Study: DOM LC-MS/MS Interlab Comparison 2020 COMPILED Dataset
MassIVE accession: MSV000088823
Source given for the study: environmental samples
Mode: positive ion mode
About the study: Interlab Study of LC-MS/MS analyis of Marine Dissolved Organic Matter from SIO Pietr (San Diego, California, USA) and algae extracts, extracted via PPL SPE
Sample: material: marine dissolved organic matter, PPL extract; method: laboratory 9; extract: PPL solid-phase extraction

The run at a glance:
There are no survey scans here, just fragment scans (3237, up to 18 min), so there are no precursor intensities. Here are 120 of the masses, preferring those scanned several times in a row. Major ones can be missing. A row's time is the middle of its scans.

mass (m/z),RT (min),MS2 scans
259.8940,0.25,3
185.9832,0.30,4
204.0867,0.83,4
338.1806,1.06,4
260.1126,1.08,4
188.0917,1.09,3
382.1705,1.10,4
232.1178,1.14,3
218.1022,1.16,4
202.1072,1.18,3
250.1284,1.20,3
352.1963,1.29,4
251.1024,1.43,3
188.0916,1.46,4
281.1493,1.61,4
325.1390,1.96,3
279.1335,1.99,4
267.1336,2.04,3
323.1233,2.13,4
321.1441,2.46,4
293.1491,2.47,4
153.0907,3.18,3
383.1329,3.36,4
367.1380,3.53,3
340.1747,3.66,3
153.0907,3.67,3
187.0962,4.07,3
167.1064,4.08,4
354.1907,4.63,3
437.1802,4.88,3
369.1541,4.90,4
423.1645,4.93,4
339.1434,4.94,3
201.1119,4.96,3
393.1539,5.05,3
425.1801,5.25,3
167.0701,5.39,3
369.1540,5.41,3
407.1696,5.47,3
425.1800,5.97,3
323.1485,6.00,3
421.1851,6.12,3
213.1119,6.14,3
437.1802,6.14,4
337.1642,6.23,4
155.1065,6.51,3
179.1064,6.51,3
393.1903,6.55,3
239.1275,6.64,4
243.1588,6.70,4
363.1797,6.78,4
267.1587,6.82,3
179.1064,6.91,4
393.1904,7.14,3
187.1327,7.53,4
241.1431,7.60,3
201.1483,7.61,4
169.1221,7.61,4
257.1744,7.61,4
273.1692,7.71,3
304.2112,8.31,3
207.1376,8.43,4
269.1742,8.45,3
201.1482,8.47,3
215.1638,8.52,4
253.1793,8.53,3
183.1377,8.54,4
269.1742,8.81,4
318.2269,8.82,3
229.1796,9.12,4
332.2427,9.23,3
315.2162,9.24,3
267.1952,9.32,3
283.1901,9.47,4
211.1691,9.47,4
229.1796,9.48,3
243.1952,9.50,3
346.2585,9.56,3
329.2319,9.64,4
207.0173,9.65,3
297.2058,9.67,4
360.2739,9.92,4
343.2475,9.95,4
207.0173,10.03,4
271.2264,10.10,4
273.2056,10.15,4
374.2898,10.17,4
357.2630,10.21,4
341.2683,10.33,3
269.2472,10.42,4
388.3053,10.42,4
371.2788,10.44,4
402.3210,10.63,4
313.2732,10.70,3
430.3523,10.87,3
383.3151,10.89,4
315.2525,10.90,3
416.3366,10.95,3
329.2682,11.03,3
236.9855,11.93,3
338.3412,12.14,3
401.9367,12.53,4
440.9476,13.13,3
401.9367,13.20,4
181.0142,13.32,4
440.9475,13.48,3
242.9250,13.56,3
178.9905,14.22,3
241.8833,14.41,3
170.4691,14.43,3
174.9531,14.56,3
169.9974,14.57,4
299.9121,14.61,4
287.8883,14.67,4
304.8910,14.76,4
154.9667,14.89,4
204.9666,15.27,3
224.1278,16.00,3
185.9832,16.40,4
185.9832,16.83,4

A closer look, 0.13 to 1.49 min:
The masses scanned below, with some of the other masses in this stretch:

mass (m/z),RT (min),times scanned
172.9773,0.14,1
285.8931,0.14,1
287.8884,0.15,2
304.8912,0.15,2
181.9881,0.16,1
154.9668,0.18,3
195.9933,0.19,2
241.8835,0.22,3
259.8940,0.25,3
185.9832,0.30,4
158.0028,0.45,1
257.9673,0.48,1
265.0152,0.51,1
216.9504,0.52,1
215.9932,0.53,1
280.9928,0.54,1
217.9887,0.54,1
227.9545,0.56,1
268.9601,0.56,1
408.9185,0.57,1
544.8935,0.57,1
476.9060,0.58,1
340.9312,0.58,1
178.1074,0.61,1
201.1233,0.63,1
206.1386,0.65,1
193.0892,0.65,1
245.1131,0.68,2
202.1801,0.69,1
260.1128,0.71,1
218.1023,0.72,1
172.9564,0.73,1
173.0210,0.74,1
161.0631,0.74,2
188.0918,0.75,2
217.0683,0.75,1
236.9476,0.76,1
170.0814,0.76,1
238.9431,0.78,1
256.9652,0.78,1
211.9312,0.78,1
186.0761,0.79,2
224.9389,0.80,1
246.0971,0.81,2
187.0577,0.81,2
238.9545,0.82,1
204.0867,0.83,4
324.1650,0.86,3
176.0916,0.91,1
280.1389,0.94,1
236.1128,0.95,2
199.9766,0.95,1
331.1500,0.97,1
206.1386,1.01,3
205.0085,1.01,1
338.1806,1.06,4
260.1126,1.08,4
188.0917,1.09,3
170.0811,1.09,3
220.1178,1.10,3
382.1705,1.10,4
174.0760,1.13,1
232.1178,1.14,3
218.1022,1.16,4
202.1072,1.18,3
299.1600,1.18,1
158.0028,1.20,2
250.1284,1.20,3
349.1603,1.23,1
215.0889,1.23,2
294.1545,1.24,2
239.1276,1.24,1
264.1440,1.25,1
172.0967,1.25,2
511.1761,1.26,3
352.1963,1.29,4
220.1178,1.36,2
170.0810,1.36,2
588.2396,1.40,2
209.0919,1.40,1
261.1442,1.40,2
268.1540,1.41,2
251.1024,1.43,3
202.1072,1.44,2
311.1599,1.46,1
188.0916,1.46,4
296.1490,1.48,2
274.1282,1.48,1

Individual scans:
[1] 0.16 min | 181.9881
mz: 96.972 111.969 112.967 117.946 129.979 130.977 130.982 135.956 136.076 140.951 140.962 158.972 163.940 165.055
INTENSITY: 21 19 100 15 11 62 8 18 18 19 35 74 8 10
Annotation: Reads as inorganic or metal-containing ion.

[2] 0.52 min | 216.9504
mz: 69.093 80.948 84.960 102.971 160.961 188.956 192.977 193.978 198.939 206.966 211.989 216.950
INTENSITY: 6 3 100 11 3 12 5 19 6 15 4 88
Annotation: Reads as inorganic or metal-containing ion.

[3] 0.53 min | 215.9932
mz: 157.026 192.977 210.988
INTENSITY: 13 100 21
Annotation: Reads as inorganic or metal-containing ion. A better scan would help confirm this.

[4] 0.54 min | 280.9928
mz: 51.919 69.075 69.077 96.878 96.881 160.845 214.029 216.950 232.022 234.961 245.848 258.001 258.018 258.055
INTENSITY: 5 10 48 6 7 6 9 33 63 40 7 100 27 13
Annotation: Reads as inorganic or metal-containing ion. A better scan would help confirm this.

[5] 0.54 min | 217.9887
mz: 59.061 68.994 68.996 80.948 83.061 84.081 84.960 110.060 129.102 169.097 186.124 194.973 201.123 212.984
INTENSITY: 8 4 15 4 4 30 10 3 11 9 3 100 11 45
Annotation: Reads as inorganic or metal-containing ion. A better scan would help confirm this.

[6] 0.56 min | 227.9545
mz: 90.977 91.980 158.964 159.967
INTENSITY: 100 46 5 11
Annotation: Reads as inorganic or metal-containing ion.

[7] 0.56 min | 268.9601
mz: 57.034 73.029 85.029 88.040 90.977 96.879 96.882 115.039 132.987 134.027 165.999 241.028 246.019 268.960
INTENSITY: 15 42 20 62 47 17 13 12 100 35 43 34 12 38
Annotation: Reads as inorganic or metal-containing ion. A better scan would help confirm this.

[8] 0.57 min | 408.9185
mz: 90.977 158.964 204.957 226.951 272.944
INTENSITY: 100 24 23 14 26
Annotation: Reads as inorganic or metal-containing ion.

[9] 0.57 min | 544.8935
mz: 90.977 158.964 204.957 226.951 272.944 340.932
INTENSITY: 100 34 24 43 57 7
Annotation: Reads as inorganic or metal-containing ion.

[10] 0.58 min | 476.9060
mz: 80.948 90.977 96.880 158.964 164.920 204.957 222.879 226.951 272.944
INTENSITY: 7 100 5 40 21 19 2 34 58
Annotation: Reads as inorganic or metal-containing ion.

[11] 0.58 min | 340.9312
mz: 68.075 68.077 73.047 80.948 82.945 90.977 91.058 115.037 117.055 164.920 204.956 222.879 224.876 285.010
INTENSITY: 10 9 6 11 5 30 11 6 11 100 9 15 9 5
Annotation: Reads as inorganic or metal-containing ion. A better scan would help confirm this.

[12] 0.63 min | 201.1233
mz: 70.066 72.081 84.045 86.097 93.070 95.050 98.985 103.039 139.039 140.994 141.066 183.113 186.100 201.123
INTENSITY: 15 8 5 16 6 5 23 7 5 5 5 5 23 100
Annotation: The ion is C9H17N2O3+.
Peak assignments: 70.066 C4H8N+; 72.081 C4H10N+; 84.045 C4H6NO+; 86.097 C5H12N+; 93.070 C7H9+; 95.050 C6H7O+; 103.039 C4H7O3+ loss of C5H10N2; 141.066 C6H9N2O2+ loss of C3H8O; 183.113 C9H15N2O2+ loss of H2O; 201.123 C9H17N2O3+ precursor

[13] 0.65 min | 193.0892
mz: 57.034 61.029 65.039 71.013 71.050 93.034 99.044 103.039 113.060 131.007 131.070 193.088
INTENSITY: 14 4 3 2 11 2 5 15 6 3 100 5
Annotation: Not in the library, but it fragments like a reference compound (C[S+](C)CCC(O)CC(=O)[O-]) offset by +14.0157 = +CH2. 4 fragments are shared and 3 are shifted. Likely C8H16O3S, observed as [M+H]+. Probably one more CH2 (methylated form or homolog); the site is not known. The scaffold is a hypothesis.
Peak assignments: 57.034 C3H5O+; 61.029 C2H5O2+; 71.013 C3H3O2+; 71.050 C4H7O+; 99.044 C5H7O2+; 103.039 C4H7O3+ loss of C4H10S; 113.060 C6H9O2+; 131.070 C6H11O3+ loss of C2H6S; 193.088 C8H17O3S+ precursor

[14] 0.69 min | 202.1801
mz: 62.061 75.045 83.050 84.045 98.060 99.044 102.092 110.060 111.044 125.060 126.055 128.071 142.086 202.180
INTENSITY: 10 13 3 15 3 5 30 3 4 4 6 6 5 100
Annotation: Likely formula C11H23NO2 ([M+H]+, ion C11H24NO2+).
Structure candidates for C11H23NO2 [M+H]+, most likely first: 4-Hydroxy-1-(2-hydroxyethyl)-2,2,6,6-tetramethylpiperidine, CC1(C)CC(O)CC(C)(C)N1CCO (0.21); not listed (0.79)
Peak assignments: 62.061 C2H8NO+; 75.045 C3H7O2+; 83.050 C5H7O+; 84.045 C4H6NO+; 98.060 C5H8NO+; 99.044 C5H7O2+; 102.092 C5H12NO+; 202.180 C11H24NO2+ precursor

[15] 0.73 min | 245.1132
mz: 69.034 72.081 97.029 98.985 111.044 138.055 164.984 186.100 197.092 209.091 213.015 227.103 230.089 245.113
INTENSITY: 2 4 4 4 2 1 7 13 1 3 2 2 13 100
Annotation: [M+H]+ of C10H16N2O5, probably palythine, COC1C(=N)CC(O)(CO)CC1=NCC(=O)O. Class: Carboxylic acids and derivatives.
Structure candidates for C10H16N2O5 [M+H]+, most likely first: palythine, COC1C(=N)CC(O)(CO)CC1=NCC(=O)O (0.83); not listed (0.17)
Peak assignments: 69.034 C4H5O+; 72.081 C4H10N+; 97.029 C5H5O2+; 111.044 C6H7O2+; 138.055 C7H8NO2+; 197.092 C9H13N2O3+ loss of CH4O2; 227.103 C10H15N2O4+ loss of H2O; 230.089 C9H14N2O5+•; 245.113 C10H17N2O5+ precursor

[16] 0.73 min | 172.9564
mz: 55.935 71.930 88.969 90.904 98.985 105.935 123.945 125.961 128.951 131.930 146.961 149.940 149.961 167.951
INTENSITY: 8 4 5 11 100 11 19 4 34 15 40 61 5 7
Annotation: Reads as inorganic or metal-containing ion.

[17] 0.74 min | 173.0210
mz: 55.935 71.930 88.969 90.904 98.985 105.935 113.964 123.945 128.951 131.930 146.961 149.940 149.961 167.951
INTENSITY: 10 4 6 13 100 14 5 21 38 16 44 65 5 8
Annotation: Likely formula C3H9O6P ([M+H]+, ion C3H10O6P+). Much of the strong signal is not assigned to this ion.

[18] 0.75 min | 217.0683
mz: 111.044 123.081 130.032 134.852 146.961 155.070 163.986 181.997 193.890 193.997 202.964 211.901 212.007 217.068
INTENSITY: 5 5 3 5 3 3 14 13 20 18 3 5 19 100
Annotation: Ion formula probably C7H14NaO6+. A better scan would help confirm this.

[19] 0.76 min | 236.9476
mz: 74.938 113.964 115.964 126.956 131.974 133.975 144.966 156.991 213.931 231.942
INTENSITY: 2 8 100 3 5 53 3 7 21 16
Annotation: Reads as inorganic or metal-containing ion.

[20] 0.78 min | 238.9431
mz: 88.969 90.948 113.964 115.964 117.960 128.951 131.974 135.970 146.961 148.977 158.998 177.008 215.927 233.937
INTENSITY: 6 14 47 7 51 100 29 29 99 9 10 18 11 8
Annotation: Reads as inorganic or metal-containing ion.

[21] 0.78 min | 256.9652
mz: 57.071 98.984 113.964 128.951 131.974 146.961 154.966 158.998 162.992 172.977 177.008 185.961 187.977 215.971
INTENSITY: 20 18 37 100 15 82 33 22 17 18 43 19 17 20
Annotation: Reads as inorganic or metal-containing ion.

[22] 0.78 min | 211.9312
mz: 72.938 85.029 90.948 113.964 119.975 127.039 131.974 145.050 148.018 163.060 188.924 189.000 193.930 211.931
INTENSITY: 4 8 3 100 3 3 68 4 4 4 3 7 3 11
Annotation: Reads as inorganic or metal-containing ion.

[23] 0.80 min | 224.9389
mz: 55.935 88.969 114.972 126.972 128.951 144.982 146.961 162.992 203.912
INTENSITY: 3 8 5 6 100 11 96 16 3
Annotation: Reads as inorganic or metal-containing ion.

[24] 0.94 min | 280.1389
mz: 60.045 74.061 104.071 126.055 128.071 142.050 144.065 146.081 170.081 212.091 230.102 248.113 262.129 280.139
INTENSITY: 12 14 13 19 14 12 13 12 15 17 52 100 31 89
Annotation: Likely formula C11H21NO7 ([M+H]+, ion C11H22NO7+). Class: Organooxygen compounds.
Peak assignments: 60.045 C2H6NO+; 74.061 C3H8NO+; 104.071 C4H10NO2+; 126.055 C6H8NO2+; 128.071 C6H10NO2+; 142.050 C6H8NO3+; 144.065 C6H10NO3+; 146.081 C6H12NO3+; 170.081 C8H12NO3+; 212.091 C10H14NO4+; 230.102 C10H16NO5+; 248.113 C10H18NO6+ loss of CH4O; 262.129 C11H20NO6+ loss of H2O; 280.139 C11H22NO7+ precursor

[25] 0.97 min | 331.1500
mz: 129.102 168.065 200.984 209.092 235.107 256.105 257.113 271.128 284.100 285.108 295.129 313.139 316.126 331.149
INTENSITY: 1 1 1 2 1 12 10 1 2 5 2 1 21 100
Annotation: Likely formula C14H22N2O7 ([M+H]+, ion C14H23N2O7+). Class: Carboxylic acids and derivatives.
Peak assignments: 129.102 C6H13N2O+; 168.065 C8H10NO3+; 209.092 C10H13N2O3+; 235.107 C12H15N2O3+; 256.105 C11H16N2O5+•; 257.113 C11H17N2O5+ loss of C3H6O2; 271.128 C12H19N2O5+ loss of C2H4O2; 285.108 C12H17N2O6+ loss of C2H6O; 295.129 C14H19N2O5+ loss of 2 H2O; 313.139 C14H21N2O6+ loss of H2O; 316.126 C13H20N2O7+•; 331.149 C14H23N2O7+ precursor

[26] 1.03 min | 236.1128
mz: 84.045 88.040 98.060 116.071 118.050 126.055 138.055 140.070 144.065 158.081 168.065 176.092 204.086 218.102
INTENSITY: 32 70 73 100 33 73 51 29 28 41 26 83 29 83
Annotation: Likely formula C9H17NO6 ([M+H]+, ion C9H18NO6+).
Peak assignments: 84.045 C4H6NO+; 88.040 C3H6NO2+; 98.060 C5H8NO+; 116.071 C5H10NO2+; 118.050 C4H8NO3+; 126.055 C6H8NO2+; 138.055 C7H8NO2+; 140.070 C7H10NO2+; 144.065 C6H10NO3+ loss of C3H8O3; 158.081 C7H12NO3+ loss of C2H6O3; 168.065 C8H10NO3+; 176.092 C7H14NO4+ loss of C2H4O2; 204.086 C8H14NO5+ loss of CH4O; 218.102 C9H16NO5+ loss of H2O

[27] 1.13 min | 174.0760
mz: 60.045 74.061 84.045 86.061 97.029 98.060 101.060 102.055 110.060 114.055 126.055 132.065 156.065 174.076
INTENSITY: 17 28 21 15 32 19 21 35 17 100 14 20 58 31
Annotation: The ion is C7H12NO4+.
Peak assignments: 60.045 C2H6NO+; 74.061 C3H8NO+; 84.045 C4H6NO+ loss of C3H6O3; 86.061 C4H8NO+ loss of C3H4O3; 97.029 C5H5O2+ loss of C2H7NO2; 98.060 C5H8NO+ loss of C2H4O3; 101.060 C5H9O2+ loss of C2H3NO2; 102.055 C4H8NO2+ loss of C3H4O2; 110.060 C6H8NO+ loss of CH2O2 + H2O; 114.055 C5H8NO2+ loss of C2H4O2; 126.055 C6H8NO2+ loss of CH4O2; 132.065 C5H10NO3+ loss of C2H2O; 156.065 C7H10NO3+ loss of H2O; 174.076 C7H12NO4+ precursor

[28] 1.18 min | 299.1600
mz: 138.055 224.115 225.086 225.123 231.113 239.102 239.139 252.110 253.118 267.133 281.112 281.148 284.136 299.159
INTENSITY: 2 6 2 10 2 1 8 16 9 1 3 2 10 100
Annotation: Likely formula C14H22N2O5 ([M+H]+, ion C14H23N2O5+). Class: Carboxylic acids and derivatives.
Peak assignments: 138.055 C7H8NO2+; 224.115 C11H16N2O3+•; 225.123 C11H17N2O3+ loss of C3H6O2; 231.113 C13H15N2O2+; 239.139 C12H19N2O3+ loss of C2H4O2; 252.110 C12H16N2O4+•; 253.118 C12H17N2O4+ loss of C2H6O; 267.133 C13H19N2O4+ loss of CH4O; 284.136 C13H20N2O5+•; 299.159 C14H23N2O5+ precursor

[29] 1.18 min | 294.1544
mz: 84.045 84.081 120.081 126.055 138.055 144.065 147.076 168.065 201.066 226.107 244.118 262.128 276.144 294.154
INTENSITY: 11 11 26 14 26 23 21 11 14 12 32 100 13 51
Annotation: Likely formula C12H23NO7 ([M+H]+, ion C12H24NO7+).
Peak assignments: 84.045 C4H6NO+; 84.081 C5H10N+; 120.081 C8H10N+; 126.055 C6H8NO2+; 138.055 C7H8NO2+; 144.065 C6H10NO3+; 226.107 C11H16NO4+; 244.118 C11H18NO5+; 262.128 C11H20NO6+ loss of CH4O; 276.144 C12H22NO6+ loss of H2O; 294.154 C12H24NO7+ precursor

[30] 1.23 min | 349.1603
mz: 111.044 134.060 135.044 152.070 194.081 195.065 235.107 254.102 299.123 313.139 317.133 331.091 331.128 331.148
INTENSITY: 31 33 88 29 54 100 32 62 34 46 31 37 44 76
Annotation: Likely formula C14H24N2O8 ([M+H]+, ion C14H25N2O8+).
Peak assignments: 111.044 C6H7O2+; 134.060 C8H8NO+; 135.044 C8H7O2+; 152.070 C8H10NO2+; 235.107 C12H15N2O3+; 254.102 C12H16NO5+; 313.139 C14H21N2O6+ loss of 2 H2O; 331.128 C14H21NO8+•

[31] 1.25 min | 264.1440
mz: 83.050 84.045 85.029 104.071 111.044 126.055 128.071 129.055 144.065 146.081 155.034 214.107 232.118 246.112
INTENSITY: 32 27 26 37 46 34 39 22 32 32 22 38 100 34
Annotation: Likely formula C11H21NO6 ([M+H]+, ion C11H22NO6+). Class: Organooxygen compounds.
Peak assignments: 83.050 C5H7O+; 84.045 C4H6NO+; 85.029 C4H5O2+; 104.071 C4H10NO2+; 111.044 C6H7O2+; 126.055 C6H8NO2+; 128.071 C6H10NO2+; 129.055 C6H9O3+; 144.065 C6H10NO3+; 146.081 C6H12NO3+; 214.107 C10H16NO4+; 232.118 C10H18NO5+ loss of CH4O

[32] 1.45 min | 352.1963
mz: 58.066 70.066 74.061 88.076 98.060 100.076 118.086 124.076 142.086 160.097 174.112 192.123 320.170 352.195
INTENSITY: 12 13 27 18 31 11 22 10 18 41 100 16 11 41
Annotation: The ion is C15H30NO8+.
Peak assignments: 58.066 C3H8N+; 70.066 C4H8N+; 74.061 C3H8NO+; 88.076 C4H10NO+; 98.060 C5H8NO+; 100.076 C5H10NO+; 118.086 C5H12NO2+; 124.076 C7H10NO+; 142.086 C7H12NO2+; 160.097 C7H14NO3+; 174.112 C8H16NO3+; 192.123 C8H18NO4+; 320.170 C14H26NO7+ loss of CH4O; 352.195 C15H30NO8+ precursor

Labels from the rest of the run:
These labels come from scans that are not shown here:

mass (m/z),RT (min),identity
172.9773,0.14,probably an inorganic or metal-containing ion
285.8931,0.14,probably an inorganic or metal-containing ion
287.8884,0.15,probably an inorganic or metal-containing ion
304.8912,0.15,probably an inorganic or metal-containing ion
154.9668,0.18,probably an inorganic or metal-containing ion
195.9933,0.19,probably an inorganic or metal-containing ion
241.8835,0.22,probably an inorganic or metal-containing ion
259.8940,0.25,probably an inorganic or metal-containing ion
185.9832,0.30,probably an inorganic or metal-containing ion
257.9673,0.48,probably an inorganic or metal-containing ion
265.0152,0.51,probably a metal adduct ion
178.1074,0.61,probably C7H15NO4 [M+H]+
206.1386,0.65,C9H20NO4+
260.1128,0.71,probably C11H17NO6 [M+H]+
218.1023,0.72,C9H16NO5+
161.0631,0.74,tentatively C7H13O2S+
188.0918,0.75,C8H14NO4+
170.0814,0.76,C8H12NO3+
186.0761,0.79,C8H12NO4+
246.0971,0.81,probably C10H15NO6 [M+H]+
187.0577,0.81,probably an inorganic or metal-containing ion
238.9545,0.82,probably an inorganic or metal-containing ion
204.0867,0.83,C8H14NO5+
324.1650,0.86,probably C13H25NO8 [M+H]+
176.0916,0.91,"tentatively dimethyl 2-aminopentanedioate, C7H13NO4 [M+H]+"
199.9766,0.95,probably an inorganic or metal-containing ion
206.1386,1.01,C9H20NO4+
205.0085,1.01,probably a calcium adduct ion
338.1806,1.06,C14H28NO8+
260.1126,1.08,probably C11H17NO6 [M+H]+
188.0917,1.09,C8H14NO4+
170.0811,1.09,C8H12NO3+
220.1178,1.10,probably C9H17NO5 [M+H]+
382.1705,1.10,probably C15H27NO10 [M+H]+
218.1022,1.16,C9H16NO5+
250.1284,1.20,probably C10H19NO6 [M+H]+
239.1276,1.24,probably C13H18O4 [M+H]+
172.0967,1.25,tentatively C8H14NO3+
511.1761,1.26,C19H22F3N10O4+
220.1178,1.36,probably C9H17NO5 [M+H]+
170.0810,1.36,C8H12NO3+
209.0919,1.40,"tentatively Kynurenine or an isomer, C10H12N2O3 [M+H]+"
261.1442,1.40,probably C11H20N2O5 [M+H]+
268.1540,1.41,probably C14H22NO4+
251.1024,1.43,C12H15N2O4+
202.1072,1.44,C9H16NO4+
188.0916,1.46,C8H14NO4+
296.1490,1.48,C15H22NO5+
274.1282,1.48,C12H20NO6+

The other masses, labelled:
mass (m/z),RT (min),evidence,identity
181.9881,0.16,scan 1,probably an inorganic or metal-containing ion
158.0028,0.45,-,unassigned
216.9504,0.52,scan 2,probably an inorganic or metal-containing ion
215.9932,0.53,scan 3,probably an inorganic or metal-containing ion
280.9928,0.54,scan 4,probably an inorganic or metal-containing ion
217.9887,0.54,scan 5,probably an inorganic or metal-containing ion
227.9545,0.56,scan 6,probably an inorganic or metal-containing ion
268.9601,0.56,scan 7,probably an inorganic or metal-containing ion
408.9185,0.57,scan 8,probably an inorganic or metal-containing ion
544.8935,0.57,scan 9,probably an inorganic or metal-containing ion
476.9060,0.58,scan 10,probably an inorganic or metal-containing ion
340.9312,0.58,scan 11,probably an inorganic or metal-containing ion
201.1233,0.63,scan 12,C9H17N2O3+
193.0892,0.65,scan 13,probably C8H16O3S [M+H]+
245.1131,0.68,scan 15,"likely palythine, C10H16N2O5 [M+H]+"
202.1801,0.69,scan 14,probably C11H23NO2 [M+H]+
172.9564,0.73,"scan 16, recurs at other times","probably an inorganic or metal-containing ion (perhaps background, or a peak's tail)"
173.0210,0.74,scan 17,probably C3H9O6P [M+H]+ (the spectrum may be mixed)
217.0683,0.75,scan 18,tentatively C7H14NaO6+
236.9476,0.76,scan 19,probably an inorganic or metal-containing ion
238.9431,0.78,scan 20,probably an inorganic or metal-containing ion
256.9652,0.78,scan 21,probably an inorganic or metal-containing ion
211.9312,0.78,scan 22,probably an inorganic or metal-containing ion
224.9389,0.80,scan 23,probably an inorganic or metal-containing ion
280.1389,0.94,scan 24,probably C11H21NO7 [M+H]+
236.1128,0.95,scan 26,probably C9H17NO6 [M+H]+
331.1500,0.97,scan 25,probably C14H22N2O7 [M+H]+
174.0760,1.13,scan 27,C7H12NO4+
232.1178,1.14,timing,probably [M+H-H2O]+ of the molecule that gives 250.1284 (C10H19NO6)
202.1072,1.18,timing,probably [M+H-H2O]+ of the molecule that gives 220.1178 (C9H17NO5)
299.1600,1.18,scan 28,probably C14H22N2O5 [M+H]+
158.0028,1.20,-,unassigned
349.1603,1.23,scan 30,probably C14H24N2O8 [M+H]+
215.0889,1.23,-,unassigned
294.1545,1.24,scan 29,probably C12H23NO7 [M+H]+
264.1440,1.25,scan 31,probably C11H21NO6 [M+H]+
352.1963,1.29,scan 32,C15H30NO8+
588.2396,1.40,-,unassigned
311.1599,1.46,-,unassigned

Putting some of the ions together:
- At 1.10 min, 2 masses probably come from one molecule, C9H17NO5: 220.1178 [M+H]+ and 202.1072 [M+H-H2O]+.
- At 1.20 min, 2 masses probably come from one molecule, C10H19NO6: 250.1284 [M+H]+ and 232.1178 [M+H-H2O]+.